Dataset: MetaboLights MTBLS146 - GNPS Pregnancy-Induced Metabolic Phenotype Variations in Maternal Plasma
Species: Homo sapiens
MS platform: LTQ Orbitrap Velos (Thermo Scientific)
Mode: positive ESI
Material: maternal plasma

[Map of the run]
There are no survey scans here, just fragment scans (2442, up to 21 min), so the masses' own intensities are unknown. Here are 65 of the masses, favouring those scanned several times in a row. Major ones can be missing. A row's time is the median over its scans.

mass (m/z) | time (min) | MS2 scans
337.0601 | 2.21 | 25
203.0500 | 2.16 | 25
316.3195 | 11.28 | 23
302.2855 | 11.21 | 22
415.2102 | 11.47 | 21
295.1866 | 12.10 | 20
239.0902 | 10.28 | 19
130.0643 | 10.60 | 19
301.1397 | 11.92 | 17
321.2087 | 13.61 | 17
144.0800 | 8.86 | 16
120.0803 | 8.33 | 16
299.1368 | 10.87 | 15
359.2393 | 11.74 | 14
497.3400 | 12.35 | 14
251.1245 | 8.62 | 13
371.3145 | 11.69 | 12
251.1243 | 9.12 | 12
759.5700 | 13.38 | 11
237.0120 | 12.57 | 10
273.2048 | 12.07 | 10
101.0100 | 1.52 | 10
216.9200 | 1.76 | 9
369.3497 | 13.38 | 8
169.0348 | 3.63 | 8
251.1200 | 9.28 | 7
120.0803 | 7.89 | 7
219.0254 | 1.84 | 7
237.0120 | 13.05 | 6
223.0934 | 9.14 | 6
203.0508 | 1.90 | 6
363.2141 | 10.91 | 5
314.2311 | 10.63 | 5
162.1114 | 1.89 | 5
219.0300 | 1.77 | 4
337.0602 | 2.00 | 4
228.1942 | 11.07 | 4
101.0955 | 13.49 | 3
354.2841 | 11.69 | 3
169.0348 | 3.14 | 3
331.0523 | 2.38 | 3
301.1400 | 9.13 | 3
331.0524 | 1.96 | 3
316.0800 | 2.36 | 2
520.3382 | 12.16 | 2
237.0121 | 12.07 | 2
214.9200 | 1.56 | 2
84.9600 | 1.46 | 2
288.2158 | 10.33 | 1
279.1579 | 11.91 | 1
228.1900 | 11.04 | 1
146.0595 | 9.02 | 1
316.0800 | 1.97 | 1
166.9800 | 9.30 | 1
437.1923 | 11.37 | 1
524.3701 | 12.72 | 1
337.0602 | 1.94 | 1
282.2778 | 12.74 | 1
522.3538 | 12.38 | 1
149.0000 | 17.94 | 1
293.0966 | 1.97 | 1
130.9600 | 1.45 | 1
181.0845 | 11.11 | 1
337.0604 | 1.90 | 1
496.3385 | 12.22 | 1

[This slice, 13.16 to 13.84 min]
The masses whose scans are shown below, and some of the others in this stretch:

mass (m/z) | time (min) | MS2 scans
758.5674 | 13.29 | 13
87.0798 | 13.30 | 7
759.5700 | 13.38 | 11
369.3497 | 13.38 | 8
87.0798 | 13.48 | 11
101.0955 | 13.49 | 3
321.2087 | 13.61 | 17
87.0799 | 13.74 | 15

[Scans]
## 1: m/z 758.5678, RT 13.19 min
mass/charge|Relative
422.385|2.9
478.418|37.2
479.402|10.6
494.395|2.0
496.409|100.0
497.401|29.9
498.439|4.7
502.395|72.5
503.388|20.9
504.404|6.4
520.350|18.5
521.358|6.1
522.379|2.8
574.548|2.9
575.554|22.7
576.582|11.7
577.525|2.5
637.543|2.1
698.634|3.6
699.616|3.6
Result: Tentatively the lipid PC 34:2 (C42H80NO8P, [M+H]+). A better scan would help confirm this.
Peak formulas, by exact mass:
m/z 496.409 C26H59NO5P+
m/z 503.388 C28H56O5P+
m/z 504.404 C31H54NO4+
m/z 521.358 C27H54O7P+
m/z 575.554 C35H76O3P+

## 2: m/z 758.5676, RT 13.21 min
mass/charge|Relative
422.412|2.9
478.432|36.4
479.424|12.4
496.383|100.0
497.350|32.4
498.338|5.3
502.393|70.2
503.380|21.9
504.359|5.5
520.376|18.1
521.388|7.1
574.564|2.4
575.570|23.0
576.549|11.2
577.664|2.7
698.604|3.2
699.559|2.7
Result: Tentative composition C42H81NO8P+. A better scan would help confirm this.

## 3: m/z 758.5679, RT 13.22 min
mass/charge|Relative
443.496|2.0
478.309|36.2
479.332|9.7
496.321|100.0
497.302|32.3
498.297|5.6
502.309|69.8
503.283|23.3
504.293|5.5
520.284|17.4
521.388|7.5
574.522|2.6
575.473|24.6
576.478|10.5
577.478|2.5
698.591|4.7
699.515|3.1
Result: Tentative composition C42H81NO8P+. A better scan would help confirm this.

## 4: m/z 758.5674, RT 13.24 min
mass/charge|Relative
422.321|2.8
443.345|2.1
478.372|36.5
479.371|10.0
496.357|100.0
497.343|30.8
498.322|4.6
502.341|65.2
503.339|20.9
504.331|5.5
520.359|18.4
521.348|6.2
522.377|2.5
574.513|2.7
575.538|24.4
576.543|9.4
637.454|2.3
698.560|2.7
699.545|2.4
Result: Tentative composition C42H81NO8P+. A better scan would help confirm this.
Peak formulas, by exact mass:
m/z 479.371 C29H51O5+
m/z 496.357 C28H51NO4P+
m/z 498.322 C23H49NO8P+
m/z 575.538 C38H71O3+

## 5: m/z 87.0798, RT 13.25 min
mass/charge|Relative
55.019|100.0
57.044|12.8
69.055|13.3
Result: Tentative composition C5H11O+. A better scan would help confirm this. Much of the strong signal is not assigned to this ion.

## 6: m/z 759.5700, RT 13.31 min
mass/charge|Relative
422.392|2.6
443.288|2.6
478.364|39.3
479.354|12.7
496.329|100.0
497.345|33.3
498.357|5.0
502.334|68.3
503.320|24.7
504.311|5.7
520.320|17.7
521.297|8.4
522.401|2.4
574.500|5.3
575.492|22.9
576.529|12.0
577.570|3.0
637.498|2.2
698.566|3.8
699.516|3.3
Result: Tentative composition C42H81NO8P+. The selected precursor is its M+1 isotope peak.

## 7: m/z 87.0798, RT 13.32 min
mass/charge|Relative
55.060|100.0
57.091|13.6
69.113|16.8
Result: Ion formula C5H11O+; adduct and structure open. A better scan would help confirm this. Much of the strong signal is not assigned to this ion.

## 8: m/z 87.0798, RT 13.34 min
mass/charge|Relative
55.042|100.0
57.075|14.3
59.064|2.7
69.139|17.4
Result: Ion formula C5H11O+; adduct and structure open. A better scan would help confirm this. Much of the strong signal is not assigned to this ion.

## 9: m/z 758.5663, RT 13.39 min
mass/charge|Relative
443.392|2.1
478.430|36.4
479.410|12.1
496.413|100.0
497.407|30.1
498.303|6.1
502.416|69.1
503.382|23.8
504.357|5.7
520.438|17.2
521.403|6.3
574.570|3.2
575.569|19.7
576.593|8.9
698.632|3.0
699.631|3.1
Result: Tentative composition C42H81NO8P+. A better scan would help confirm this.
Peak formulas, by exact mass:
m/z 479.410 C30H55O4+
m/z 496.413 C26H59NO5P+
m/z 520.438 C32H58NO4+

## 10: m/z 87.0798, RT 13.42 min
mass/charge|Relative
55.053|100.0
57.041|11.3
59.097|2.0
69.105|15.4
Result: Tentative composition C5H11O+.
Peak formulas, by exact mass:
m/z 55.053 C4H7+ (CH4O lost)
Candidates for C5H10O [M+H]+, with the chance of each:
2-methylbutanal, CCC(C)C=O: 0.30
something else: 0.70

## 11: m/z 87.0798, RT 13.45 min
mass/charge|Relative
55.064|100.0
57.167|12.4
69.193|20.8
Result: Tentative composition C5H11O+. A better scan would help confirm this. Much of the strong signal is not assigned to this ion.

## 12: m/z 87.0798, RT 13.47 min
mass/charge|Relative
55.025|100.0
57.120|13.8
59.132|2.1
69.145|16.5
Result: Tentative composition C5H11O+. A better scan would help confirm this. Much of the strong signal is not assigned to this ion.

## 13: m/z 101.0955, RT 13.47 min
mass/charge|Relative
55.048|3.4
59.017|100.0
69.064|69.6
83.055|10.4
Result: Ion formula C6H13O+; adduct and structure open. A better scan would help confirm this. Much of the strong signal is not assigned to this ion.

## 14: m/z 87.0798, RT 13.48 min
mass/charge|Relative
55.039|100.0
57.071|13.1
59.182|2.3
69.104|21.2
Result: Tentative composition C5H11O+. A better scan would help confirm this. Much of the strong signal is not assigned to this ion.

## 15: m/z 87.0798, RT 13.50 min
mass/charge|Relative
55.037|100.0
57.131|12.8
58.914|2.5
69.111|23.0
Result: Ion formula C5H11O+; adduct and structure open. A better scan would help confirm this. Much of the strong signal is not assigned to this ion.

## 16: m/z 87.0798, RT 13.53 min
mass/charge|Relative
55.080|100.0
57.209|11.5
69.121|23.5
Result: Ion formula C5H11O+; adduct and structure open. A better scan would help confirm this. Much of the strong signal is not assigned to this ion.

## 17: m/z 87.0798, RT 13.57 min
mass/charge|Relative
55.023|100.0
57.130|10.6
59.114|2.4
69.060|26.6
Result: Tentative composition C5H11O+. A better scan would help confirm this. Much of the strong signal is not assigned to this ion.

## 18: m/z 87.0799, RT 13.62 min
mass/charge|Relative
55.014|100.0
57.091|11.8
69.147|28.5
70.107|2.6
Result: Tentative composition C5H11O+. A better scan would help confirm this. Much of the strong signal is not assigned to this ion.

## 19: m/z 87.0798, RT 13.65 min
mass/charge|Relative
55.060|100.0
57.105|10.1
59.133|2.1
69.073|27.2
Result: Tentative composition C5H11O+. Much of the strong signal is not assigned to this ion.

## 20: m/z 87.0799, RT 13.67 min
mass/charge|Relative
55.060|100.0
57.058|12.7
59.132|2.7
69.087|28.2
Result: Ion formula C5H11O+; adduct and structure open. A better scan would help confirm this. Much of the strong signal is not assigned to this ion.

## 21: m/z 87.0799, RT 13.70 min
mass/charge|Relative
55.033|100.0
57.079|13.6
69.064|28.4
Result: Ion formula C5H11O+; adduct and structure open. A better scan would help confirm this. Much of the strong signal is not assigned to this ion.

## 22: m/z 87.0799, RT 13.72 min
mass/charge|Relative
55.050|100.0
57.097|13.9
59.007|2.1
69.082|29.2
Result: Tentative composition C5H11O+. Much of the strong signal is not assigned to this ion.

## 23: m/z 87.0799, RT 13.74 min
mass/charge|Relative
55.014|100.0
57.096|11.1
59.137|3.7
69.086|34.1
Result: Ion formula C5H11O+; adduct and structure open. A better scan would help confirm this. Much of the strong signal is not assigned to this ion.

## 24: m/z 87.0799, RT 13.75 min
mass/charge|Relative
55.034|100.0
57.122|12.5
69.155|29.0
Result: Tentative composition C5H11O+. A better scan would help confirm this. Much of the strong signal is not assigned to this ion.

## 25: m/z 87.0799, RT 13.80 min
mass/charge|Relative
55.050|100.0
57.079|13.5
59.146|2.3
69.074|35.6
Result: Tentative composition C5H11O+. Much of the strong signal is not assigned to this ion.

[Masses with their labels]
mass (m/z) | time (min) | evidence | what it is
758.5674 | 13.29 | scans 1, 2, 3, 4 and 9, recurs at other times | tentatively PC 34:2, C42H80NO8P [M+H]+ (perhaps background, or a peak's tail)
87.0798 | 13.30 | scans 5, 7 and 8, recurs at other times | tentatively C5H11O+ (the spectrum may be mixed) (perhaps background, or a peak's tail)
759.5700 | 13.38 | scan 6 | perhaps an isotope peak of C42H81NO8P+
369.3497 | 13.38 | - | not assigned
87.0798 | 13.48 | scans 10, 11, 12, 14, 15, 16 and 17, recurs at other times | tentatively C5H11O+ (perhaps background, or a peak's tail)
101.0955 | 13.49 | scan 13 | probably C6H13O+ (the spectrum may be mixed)
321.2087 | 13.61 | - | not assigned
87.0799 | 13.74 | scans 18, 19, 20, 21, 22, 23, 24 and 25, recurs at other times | tentatively C5H11O+ (the spectrum may be mixed) (perhaps background, or a peak's tail)